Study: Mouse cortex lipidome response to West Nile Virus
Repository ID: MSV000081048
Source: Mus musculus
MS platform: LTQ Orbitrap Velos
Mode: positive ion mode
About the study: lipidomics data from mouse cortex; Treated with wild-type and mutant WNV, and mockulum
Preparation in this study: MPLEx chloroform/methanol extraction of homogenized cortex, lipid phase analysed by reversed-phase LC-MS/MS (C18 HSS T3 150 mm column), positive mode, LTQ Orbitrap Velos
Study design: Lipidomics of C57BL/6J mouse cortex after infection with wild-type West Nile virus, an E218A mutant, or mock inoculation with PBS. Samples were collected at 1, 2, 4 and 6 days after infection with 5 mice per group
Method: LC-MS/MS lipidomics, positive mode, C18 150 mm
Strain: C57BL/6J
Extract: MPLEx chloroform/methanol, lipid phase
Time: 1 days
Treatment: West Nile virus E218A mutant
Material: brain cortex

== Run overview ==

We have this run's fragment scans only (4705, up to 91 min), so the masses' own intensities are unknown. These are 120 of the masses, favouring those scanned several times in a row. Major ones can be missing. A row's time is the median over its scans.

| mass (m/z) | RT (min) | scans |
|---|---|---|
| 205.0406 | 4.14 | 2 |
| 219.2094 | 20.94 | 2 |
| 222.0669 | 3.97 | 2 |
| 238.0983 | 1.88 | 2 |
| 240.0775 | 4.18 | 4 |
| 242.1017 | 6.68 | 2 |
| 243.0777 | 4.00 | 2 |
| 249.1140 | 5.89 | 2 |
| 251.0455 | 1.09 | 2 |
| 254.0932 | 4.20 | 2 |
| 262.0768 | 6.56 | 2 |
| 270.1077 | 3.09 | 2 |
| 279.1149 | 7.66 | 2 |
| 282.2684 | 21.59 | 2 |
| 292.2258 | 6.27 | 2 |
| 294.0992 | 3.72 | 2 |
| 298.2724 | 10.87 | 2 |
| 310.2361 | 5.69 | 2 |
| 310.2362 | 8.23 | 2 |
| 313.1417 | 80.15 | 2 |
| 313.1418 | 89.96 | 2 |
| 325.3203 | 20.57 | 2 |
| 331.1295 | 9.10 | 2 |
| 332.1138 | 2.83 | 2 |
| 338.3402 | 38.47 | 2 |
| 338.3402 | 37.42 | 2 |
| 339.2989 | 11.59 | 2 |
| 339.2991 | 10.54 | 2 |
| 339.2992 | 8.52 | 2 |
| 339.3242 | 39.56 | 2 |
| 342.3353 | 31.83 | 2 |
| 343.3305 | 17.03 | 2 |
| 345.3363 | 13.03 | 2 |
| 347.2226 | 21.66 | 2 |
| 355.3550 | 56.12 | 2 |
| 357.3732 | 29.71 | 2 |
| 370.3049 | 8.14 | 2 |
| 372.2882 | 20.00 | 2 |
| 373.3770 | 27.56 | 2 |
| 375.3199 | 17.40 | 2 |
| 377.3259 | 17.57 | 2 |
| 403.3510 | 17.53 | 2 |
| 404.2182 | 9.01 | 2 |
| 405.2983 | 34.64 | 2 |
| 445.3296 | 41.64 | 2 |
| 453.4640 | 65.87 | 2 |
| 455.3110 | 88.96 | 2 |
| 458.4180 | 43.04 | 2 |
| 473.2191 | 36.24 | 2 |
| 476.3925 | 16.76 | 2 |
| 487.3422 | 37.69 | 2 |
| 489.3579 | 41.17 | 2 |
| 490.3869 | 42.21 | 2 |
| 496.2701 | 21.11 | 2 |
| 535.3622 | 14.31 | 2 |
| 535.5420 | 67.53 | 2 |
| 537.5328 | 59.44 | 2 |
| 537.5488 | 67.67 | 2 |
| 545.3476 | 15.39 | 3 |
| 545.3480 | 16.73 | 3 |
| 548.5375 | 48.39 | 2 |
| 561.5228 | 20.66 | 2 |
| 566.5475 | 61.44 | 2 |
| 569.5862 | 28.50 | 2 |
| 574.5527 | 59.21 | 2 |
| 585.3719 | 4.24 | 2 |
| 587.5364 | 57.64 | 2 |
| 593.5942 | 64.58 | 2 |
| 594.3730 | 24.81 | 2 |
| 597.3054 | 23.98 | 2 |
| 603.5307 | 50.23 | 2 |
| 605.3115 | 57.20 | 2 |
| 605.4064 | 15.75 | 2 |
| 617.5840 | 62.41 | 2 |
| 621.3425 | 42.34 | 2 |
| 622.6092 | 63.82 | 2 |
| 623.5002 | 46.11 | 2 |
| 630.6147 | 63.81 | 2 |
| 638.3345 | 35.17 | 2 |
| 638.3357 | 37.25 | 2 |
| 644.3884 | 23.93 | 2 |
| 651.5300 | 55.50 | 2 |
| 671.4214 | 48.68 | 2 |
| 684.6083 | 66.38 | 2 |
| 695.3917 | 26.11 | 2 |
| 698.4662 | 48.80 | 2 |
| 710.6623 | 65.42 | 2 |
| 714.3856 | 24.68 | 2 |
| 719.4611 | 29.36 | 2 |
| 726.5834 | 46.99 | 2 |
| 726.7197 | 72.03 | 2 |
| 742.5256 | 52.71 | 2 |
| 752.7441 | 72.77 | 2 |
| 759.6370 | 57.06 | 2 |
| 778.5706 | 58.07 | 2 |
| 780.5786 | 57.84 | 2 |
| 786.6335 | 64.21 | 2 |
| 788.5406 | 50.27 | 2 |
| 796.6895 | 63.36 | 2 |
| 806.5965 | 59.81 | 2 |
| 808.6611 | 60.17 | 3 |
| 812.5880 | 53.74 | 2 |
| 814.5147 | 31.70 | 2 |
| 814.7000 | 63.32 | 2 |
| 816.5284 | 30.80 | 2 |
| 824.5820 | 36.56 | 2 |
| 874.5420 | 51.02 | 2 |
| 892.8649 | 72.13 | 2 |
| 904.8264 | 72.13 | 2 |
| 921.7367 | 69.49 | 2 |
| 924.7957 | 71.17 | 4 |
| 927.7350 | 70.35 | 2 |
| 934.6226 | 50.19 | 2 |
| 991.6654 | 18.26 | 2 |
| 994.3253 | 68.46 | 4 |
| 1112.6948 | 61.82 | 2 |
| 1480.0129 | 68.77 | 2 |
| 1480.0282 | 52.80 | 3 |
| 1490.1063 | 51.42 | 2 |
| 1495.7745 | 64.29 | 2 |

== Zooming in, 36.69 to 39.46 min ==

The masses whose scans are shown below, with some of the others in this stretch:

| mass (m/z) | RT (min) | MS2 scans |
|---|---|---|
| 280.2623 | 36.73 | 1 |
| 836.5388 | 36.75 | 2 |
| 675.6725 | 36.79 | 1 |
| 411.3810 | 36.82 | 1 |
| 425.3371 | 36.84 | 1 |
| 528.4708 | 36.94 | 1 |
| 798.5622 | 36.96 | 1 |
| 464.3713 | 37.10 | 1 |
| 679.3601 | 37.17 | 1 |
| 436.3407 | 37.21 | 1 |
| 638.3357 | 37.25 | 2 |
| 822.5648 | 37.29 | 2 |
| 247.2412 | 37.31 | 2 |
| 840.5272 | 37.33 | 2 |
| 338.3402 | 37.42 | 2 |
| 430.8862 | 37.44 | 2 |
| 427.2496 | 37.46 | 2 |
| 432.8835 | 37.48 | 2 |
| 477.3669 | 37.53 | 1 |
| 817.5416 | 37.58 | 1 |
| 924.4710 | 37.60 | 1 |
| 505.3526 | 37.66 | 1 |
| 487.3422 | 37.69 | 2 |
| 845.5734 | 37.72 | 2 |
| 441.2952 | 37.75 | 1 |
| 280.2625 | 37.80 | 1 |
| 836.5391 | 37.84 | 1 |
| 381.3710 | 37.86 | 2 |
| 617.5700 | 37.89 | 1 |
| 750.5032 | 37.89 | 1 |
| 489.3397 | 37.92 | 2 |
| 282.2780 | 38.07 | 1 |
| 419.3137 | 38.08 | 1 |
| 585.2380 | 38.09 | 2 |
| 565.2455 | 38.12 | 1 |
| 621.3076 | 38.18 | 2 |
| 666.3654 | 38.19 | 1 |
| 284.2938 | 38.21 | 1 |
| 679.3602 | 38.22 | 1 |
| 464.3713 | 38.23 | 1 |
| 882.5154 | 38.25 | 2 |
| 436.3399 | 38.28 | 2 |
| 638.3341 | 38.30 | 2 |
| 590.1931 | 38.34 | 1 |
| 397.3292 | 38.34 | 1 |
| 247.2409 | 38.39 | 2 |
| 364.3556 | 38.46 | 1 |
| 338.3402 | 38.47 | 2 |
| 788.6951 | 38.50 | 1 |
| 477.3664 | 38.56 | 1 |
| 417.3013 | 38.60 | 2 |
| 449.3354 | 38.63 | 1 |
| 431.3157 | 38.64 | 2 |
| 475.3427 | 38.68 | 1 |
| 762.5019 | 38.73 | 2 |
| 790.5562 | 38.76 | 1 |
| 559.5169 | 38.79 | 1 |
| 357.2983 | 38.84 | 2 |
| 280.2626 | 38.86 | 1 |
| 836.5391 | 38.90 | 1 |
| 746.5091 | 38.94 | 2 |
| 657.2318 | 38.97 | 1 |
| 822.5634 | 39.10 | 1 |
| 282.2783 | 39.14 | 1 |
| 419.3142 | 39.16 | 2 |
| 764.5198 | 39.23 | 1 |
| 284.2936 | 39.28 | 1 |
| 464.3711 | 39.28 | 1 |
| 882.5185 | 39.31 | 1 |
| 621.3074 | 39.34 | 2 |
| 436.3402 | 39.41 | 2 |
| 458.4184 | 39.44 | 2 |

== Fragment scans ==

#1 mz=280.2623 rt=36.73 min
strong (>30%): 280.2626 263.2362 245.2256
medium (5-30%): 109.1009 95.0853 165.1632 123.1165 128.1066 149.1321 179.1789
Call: Ion formula C18H34NO+; adduct and structure open.
Assigned peaks:
- 95.0853: C7H11+
- 109.1009: C8H13+
- 123.1165: C9H15+
- 128.1066: C7H14NO+
- 149.1321: C11H17+
- 165.1632: C12H21+
- 179.1789: C13H23+
- 245.2256: C18H29+ (H2O + NH3 lost)
- 263.2362: C18H31O+ (NH3 lost)
- 280.2626: precursor

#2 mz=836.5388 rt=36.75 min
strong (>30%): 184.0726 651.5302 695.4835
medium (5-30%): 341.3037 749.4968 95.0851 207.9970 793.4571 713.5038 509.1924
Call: Level 3: PS 40:6 | C46H78NO10P | [M+H]+. Only the total of carbons and double bonds is known.
Assigned peaks:
- 95.0851: C7H11+
- 341.3037: C21H41O3+
- 509.1924: C25H34O9P+

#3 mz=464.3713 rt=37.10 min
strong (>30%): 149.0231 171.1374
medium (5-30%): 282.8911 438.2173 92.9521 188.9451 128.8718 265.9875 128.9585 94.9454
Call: Ion formula C28H50NO4+; adduct and structure open. Class: Benzene and substituted derivatives.
Assigned peaks:
- 149.0231: C8H5O3+
- 171.1374: C10H19O2+
Possible structures for C28H46O4 [M+NH4]+ (probability):
- Didecyl phthalate, CCCCCCCCCCOC(=O)c1ccccc1C(=O)OCCCCCCCCCC, p=0.18
- other, p=0.82

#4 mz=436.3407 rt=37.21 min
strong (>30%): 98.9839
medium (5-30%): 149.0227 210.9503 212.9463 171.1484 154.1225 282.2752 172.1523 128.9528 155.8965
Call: Best ion formula, uncertain: C26H46NO4+. This scan alone may not settle the call. Much of the strong signal is not assigned to this ion.

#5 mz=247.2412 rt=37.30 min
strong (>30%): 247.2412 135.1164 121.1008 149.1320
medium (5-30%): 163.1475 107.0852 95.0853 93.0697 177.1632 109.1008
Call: Ion formula C18H31+; adduct and structure open.
Assigned peaks:
- 93.0697: C7H9+
- 95.0853: C7H11+
- 107.0852: C8H11+
- 109.1008: C8H13+
- 121.1008: C9H13+
- 135.1164: C10H15+
- 149.1320: C11H17+ (C7H14 lost)
- 163.1475: C12H19+ (C6H12 lost)
- 177.1632: C13H21+ (C5H10 lost)
- 247.2412: precursor

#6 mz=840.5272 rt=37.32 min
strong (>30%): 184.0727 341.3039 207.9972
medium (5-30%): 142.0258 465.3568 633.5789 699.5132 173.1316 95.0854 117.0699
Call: Mass differences fit C2H8NO4P to 699.5132. Fragments with one fitting formula: 173.1316 C13H17+, 117.0699 C9H9+, 95.0854 C7H11+. No confident formula. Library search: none.

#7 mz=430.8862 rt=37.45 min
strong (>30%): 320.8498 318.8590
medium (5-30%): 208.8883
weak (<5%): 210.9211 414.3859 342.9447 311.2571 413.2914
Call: Reads as inorganic or metal-containing ion. This scan alone may not settle the call.

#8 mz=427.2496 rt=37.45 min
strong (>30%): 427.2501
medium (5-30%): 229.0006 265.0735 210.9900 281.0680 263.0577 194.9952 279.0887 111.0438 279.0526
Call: Fragments with one fitting formula: 111.0438 C6H7O2+. No confident formula. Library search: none.

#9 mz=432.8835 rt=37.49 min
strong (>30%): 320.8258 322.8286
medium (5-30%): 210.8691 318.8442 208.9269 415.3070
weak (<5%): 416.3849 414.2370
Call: Reads as inorganic or metal-containing ion. This scan alone may not settle the call.

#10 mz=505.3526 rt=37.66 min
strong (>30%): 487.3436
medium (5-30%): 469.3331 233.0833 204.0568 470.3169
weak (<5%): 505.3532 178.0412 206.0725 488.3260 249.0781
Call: Mass differences fit H2O to 487.3436, 2 H2O to 469.3331. Tentative formulas, best first: C30H50ClN2O2+, score 0.21. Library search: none.

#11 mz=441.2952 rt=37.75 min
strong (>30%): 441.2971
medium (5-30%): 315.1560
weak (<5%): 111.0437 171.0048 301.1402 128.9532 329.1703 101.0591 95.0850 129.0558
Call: Likely formula C26H42O4 ([M+Na]+, ion C26H42NaO4+). Class: Benzene and substituted derivatives. Another ion of the same compound would help confirm this.
Assigned peaks:
- 95.0850: C7H11+
- 101.0591: C5H9O2+
- 111.0437: C6H7O2+
- 301.1402: C16H22NaO4+
- 315.1560: C17H24NaO4+
- 329.1703: C18H26NaO4+
- 441.2971: precursor

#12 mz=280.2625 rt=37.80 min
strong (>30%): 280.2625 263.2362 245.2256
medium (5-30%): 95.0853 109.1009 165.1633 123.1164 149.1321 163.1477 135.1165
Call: Ion formula C18H34NO+; adduct and structure open.
Assigned peaks:
- 95.0853: C7H11+
- 109.1009: C8H13+
- 123.1164: C9H15+
- 135.1165: C10H15+
- 149.1321: C11H17+
- 163.1477: C12H19+
- 165.1633: C12H21+
- 245.2256: C18H29+ (H2O + NH3 lost)
- 263.2362: C18H31O+ (NH3 lost)
- 280.2625: precursor

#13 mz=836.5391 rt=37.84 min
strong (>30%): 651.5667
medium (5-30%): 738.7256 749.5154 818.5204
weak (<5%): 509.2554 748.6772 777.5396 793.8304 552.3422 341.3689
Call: Best ion formula, uncertain: C46H79NO10P+. This scan alone may not settle the call.
Assigned peaks:
- 651.5667: C44H75O3+

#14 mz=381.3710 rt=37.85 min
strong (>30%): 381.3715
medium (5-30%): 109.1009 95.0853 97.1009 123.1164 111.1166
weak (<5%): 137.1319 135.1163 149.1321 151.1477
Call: Likely formula C25H48O2 ([M+H]+, ion C25H49O2+).
Assigned peaks:
- 95.0853: C7H11+
- 97.1009: C7H13+
- 109.1009: C8H13+
- 111.1166: C8H15+
- 123.1164: C9H15+
- 135.1163: C10H15+
- 137.1319: C10H17+
- 149.1321: C11H17+
- 151.1477: C11H19+
- 381.3715: precursor

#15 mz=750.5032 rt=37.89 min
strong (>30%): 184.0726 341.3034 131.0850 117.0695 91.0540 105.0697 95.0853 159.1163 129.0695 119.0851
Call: Ion formula C42H73NO8P+; adduct and structure open. Class: Glycerophospholipids.
Assigned peaks:
- 91.0540: C7H7+
- 95.0853: C7H11+
- 105.0697: C8H9+
- 117.0695: C9H9+
- 119.0851: C9H11+
- 129.0695: C10H9+
- 131.0850: C10H11+
- 159.1163: C12H15+
- 184.0726: C5H15NO4P+
- 341.3034: C21H41O3+

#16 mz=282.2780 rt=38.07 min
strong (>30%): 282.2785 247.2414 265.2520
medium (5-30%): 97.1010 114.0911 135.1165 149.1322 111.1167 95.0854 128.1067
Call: A weak lead: FA 18:1 amide, C18H35NO, [M+H]+.
Assigned peaks:
- 95.0854: C7H11+
- 97.1010: C7H13+
- 111.1167: C8H15+
- 114.0911: C6H12NO+
- 128.1067: C7H14NO+
- 135.1165: C10H15+
- 149.1322: C11H17+
- 247.2414: C18H31+ (H2O + NH3 lost)
- 265.2520: C18H33O+ (NH3 lost)
- 282.2785: precursor

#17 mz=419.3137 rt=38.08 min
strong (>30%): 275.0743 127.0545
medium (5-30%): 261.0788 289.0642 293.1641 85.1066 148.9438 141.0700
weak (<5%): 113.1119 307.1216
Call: Ion formula C26H43O4+; adduct and structure open. This scan alone may not settle the call. Much of the strong signal is not assigned to this ion.

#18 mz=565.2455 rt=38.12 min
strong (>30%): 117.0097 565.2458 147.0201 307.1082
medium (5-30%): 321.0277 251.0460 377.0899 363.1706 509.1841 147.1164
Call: Mass differences fit C4H8 to 509.1841. Fragments with one fitting formula: 147.1164 C11H15+. Tentative formulas, best first: C29H43O7P2+, score 0.14. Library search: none.

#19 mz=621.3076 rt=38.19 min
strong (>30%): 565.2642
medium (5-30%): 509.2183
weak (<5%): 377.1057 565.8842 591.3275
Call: Ion formula C33H51O7P2+; adduct and structure open. This scan alone may not settle the call.

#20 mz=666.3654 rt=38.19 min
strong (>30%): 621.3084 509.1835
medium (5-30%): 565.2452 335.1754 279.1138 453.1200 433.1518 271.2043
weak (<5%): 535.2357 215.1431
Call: Mass differences fit C2H7N to 621.3084. Tentative formulas, best first: C35H58NO7P2+, score 0.21. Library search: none.

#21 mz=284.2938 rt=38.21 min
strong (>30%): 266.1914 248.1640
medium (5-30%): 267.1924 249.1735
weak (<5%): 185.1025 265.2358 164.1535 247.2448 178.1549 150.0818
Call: Best ion formula, uncertain: C18H38NO+. This scan alone may not settle the call. Much of the strong signal is not assigned to this ion.

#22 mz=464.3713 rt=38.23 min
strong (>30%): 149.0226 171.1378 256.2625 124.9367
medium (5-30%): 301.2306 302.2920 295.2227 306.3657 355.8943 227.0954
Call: Ion formula C28H50NO4+; adduct and structure open.

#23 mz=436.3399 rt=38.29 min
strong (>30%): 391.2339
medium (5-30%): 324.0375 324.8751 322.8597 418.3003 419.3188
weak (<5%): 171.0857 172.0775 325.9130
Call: Best ion formula, uncertain: C26H46NO4+. This scan alone may not settle the call. Much of the strong signal is not assigned to this ion.

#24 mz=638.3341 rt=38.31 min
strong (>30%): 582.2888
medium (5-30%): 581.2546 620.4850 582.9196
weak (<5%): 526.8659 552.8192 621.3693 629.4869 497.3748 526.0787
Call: Tentative formulas, best first: C29H52NO14+, score 0.12. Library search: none.

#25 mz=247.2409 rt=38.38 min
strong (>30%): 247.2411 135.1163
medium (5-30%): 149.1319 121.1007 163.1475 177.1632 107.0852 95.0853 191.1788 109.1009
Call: Ion formula C18H31+; adduct and structure open.
Assigned peaks:
- 95.0853: C7H11+
- 107.0852: C8H11+
- 109.1009: C8H13+
- 121.1007: C9H13+
- 135.1163: C10H15+
- 149.1319: C11H17+ (C7H14 lost)
- 163.1475: C12H19+ (C6H12 lost)
- 177.1632: C13H21+ (C5H10 lost)
- 191.1788: C14H23+ (C4H8 lost)
- 247.2411: precursor

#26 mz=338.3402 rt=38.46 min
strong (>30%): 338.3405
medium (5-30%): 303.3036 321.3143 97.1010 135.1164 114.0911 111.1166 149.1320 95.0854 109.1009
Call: [M+H]+ of FA 22:1 amide, C22H43NO; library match, given at the level the spectrum supports. Class: fatty acid amide.
Assigned peaks:
- 95.0854: C7H11+
- 97.1010: C7H13+
- 109.1009: C8H13+
- 111.1166: C8H15+
- 114.0911: C6H12NO+
- 135.1164: C10H15+
- 149.1320: C11H17+
- 303.3036: C22H39+ (H2O + NH3 lost)
- 321.3143: C22H41O+ (NH3 lost)
- 338.3405: precursor

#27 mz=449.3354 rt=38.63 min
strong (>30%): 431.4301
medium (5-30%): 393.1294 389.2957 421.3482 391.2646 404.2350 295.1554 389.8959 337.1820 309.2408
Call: Best ion formula, uncertain: C26H45N2O4+. This scan alone may not settle the call. Much of the strong signal is not assigned to this ion.

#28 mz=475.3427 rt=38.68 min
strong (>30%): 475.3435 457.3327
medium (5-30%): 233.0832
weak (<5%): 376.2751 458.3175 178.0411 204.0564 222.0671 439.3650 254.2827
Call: Mass differences fit H2O to 457.3327. Tentative formulas, best first: C29H48ClN2O+, score 0.23. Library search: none.

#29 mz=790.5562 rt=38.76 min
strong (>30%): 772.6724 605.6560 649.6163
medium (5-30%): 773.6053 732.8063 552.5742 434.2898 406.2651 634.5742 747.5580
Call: Best ion formula, uncertain: C42H81NO10P+. This scan alone may not settle the call. Much of the strong signal is not assigned to this ion.

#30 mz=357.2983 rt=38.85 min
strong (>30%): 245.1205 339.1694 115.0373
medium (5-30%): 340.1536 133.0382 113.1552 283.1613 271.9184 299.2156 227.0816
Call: Best ion formula, uncertain: C21H41O4+. This scan alone may not settle the call. Much of the strong signal is not assigned to this ion.

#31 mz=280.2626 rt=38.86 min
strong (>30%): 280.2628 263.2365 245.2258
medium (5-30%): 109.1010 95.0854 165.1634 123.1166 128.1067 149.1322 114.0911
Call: Ion formula C18H34NO+; adduct and structure open.
Assigned peaks:
- 95.0854: C7H11+
- 109.1010: C8H13+
- 114.0911: C6H12NO+
- 123.1166: C9H15+
- 128.1067: C7H14NO+
- 149.1322: C11H17+
- 165.1634: C12H21+
- 245.2258: C18H29+ (H2O + NH3 lost)
- 263.2365: C18H31O+ (NH3 lost)
- 280.2628: precursor

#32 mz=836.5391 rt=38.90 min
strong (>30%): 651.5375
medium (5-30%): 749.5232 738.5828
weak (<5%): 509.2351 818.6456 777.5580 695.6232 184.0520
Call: [M+H]+ of PS 40:6, C46H78NO10P (rule-based lipid annotation).
Assigned peaks:
- 749.5232: C46H71NO7+•

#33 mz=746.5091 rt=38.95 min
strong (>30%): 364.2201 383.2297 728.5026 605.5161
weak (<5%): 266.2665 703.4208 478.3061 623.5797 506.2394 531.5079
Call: Best ion formula, uncertain: C43H73NO7P+. This scan alone may not settle the call.

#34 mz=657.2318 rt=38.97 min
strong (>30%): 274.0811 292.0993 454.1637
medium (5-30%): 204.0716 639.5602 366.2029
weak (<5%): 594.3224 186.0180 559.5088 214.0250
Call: Best ion formula, uncertain: C25H41N2O18+. This scan alone may not settle the call.

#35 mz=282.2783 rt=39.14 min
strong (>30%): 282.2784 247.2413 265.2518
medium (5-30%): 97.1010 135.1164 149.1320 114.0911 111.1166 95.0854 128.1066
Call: A weak lead: FA 18:1 amide, C18H35NO, [M+H]+.
Assigned peaks:
- 95.0854: C7H11+
- 97.1010: C7H13+
- 111.1166: C8H15+
- 114.0911: C6H12NO+
- 128.1066: C7H14NO+
- 135.1164: C10H15+
- 149.1320: C11H17+
- 247.2413: C18H31+ (H2O + NH3 lost)
- 265.2518: C18H33O+ (NH3 lost)
- 282.2784: precursor

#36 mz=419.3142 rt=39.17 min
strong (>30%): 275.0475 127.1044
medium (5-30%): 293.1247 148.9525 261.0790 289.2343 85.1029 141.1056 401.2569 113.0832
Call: Best ion formula, uncertain: C26H43O4+. This scan alone may not settle the call. Much of the strong signal is not assigned to this ion.

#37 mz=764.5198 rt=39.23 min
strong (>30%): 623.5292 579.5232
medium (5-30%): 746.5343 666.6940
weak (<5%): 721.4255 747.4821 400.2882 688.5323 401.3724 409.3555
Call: Best ion formula, uncertain: C43H75NO8P+. This scan alone may not settle the call.

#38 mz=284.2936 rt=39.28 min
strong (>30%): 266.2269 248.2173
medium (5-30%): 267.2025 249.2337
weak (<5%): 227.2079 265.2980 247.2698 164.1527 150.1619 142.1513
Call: Best ion formula, uncertain: C18H38NO+. Much of the strong signal is not assigned to this ion.

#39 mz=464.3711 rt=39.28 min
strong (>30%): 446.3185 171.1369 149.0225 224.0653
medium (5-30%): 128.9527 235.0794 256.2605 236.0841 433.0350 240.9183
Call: Ion formula C28H50NO4+; adduct and structure open. This scan alone may not settle the call.

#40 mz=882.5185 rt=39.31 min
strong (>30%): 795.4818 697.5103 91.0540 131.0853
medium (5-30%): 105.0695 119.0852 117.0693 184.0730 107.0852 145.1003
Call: Best ion formula, uncertain: C50H77NO10P+.
Assigned peaks:
- 91.0540: C7H7+
- 105.0695: C8H9+
- 107.0852: C8H11+
- 117.0693: C9H9+
- 119.0852: C9H11+
- 131.0853: C10H11+
- 145.1003: C11H13+
- 184.0730: C5H15NO4P+

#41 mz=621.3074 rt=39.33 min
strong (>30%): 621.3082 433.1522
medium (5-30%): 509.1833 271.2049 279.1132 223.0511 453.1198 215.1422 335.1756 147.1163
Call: Likely formula C33H50O7P2 ([M+H]+, ion C33H51O7P2+). Class: Benzene and substituted derivatives.
Assigned peaks:
- 147.1163: C11H15+
- 215.1422: C15H19O+
- 223.0511: C11H12O3P+
- 271.2049: C19H27O+
- 279.1132: C15H20O3P+
- 335.1756: C19H28O3P+
- 433.1522: C19H31O7P2+
- 453.1198: C21H27O7P2+
- 509.1833: C25H35O7P2+
- 621.3082: precursor

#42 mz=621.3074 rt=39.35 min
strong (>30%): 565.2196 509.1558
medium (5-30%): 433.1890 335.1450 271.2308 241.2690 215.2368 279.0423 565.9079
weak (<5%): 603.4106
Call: Ion formula C33H51O7P2+; adduct and structure open. This scan alone may not settle the call.

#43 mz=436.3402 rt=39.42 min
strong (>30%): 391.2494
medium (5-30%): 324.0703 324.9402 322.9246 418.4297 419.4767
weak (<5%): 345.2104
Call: Best ion formula, uncertain: C26H46NO4+. This scan alone may not settle the call. Much of the strong signal is not assigned to this ion.

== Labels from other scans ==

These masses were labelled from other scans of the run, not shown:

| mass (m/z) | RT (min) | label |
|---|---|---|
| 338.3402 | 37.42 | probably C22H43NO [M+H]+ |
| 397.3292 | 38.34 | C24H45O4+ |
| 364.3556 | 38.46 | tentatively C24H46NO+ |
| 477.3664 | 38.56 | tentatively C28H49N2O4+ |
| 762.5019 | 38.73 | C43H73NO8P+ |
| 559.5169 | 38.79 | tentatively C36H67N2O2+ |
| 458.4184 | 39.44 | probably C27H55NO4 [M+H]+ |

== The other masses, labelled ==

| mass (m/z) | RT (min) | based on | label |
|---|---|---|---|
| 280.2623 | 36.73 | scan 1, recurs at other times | C18H34NO+ (perhaps background, or a peak's tail) |
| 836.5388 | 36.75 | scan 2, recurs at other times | PS 40:6, C46H78NO10P [M+H]+ (perhaps background, or a peak's tail) |
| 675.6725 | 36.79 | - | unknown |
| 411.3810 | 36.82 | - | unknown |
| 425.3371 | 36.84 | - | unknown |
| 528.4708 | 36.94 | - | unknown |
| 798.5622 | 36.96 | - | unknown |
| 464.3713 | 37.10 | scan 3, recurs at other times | C28H50NO4+ (perhaps background, or a peak's tail) |
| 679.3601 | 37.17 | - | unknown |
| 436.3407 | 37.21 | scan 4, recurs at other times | tentatively C26H46NO4+ (the spectrum may be mixed) (perhaps background, or a peak's tail) |
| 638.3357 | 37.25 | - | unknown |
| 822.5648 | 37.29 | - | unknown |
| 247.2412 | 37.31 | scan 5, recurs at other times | C18H31+ (perhaps background, or a peak's tail) |
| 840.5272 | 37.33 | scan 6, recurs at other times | unknown (perhaps background, or a peak's tail) |
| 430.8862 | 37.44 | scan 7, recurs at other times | probably an inorganic or metal-containing ion (perhaps background, or a peak's tail) |
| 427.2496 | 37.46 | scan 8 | unknown |
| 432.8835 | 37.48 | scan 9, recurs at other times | probably an inorganic or metal-containing ion (perhaps background, or a peak's tail) |
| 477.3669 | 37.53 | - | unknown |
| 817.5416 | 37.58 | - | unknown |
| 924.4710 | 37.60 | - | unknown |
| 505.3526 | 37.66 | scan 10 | unknown |
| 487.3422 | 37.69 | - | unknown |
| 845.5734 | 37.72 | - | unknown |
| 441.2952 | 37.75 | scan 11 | probably C26H42O4 [M+Na]+ |
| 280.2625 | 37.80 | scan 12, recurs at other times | C18H34NO+ (perhaps background, or a peak's tail) |
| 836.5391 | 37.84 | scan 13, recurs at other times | tentatively C46H79NO10P+ (perhaps background, or a peak's tail) |
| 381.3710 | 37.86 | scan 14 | probably C25H48O2 [M+H]+ |
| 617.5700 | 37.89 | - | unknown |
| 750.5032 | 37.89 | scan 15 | C42H73NO8P+ |
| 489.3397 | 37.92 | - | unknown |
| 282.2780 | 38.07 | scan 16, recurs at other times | tentatively FA 18:1 amide, C18H35NO [M+H]+, usually a lab contaminant (perhaps background, or a peak's tail) |
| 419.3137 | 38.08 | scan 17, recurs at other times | probably C26H43O4+ (the spectrum may be mixed) (perhaps background, or a peak's tail) |
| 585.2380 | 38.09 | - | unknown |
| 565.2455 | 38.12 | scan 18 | unknown |
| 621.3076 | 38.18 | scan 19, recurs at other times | probably C33H51O7P2+ (perhaps background, or a peak's tail) |
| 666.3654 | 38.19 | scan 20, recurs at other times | unknown (perhaps background, or a peak's tail) |
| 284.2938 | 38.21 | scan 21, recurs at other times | tentatively C18H38NO+ (the spectrum may be mixed) (perhaps background, or a peak's tail) |
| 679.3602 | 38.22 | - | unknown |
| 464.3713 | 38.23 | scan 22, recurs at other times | probably C28H50NO4+ (perhaps background, or a peak's tail) |
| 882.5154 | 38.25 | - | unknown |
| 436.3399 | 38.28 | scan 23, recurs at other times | tentatively C26H46NO4+ (the spectrum may be mixed) (perhaps background, or a peak's tail) |
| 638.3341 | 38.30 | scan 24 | unknown |
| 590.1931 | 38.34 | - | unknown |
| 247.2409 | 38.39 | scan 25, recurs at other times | C18H31+ (perhaps background, or a peak's tail) |
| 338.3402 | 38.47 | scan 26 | putatively FA 22:1 amide, C22H43NO [M+H]+, usually a lab contaminant |
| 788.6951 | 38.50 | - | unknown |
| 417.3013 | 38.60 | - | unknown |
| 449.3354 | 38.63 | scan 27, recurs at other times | tentatively C26H45N2O4+ (the spectrum may be mixed) (perhaps background, or a peak's tail) |
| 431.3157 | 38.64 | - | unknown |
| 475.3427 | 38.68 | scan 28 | unknown |
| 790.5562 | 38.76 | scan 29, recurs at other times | tentatively C42H81NO10P+ (the spectrum may be mixed) (perhaps background, or a peak's tail) |
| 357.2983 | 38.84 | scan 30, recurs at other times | tentatively C21H41O4+ (the spectrum may be mixed) (perhaps background, or a peak's tail) |
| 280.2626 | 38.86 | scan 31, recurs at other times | C18H34NO+ (perhaps background, or a peak's tail) |
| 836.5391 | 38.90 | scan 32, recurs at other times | PS 40:6, C46H78NO10P [M+H]+ (perhaps background, or a peak's tail) |
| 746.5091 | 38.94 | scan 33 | tentatively C43H73NO7P+ |
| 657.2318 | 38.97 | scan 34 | tentatively C25H41N2O18+ |
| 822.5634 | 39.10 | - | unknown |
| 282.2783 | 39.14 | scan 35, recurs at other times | tentatively FA 18:1 amide, C18H35NO [M+H]+, usually a lab contaminant (perhaps background, or a peak's tail) |
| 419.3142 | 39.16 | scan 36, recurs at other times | tentatively C26H43O4+ (the spectrum may be mixed) (perhaps background, or a peak's tail) |
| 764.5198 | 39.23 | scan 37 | tentatively C43H75NO8P+ |
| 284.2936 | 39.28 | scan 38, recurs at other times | tentatively C18H38NO+ (the spectrum may be mixed) (perhaps background, or a peak's tail) |
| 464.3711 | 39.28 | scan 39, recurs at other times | probably C28H50NO4+ (perhaps background, or a peak's tail) |
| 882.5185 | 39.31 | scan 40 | tentatively C50H77NO10P+ |
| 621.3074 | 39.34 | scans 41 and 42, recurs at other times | probably C33H50O7P2 [M+H]+ (perhaps background, or a peak's tail) |
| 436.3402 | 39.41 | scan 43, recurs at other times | tentatively C26H46NO4+ (the spectrum may be mixed) (perhaps background, or a peak's tail) |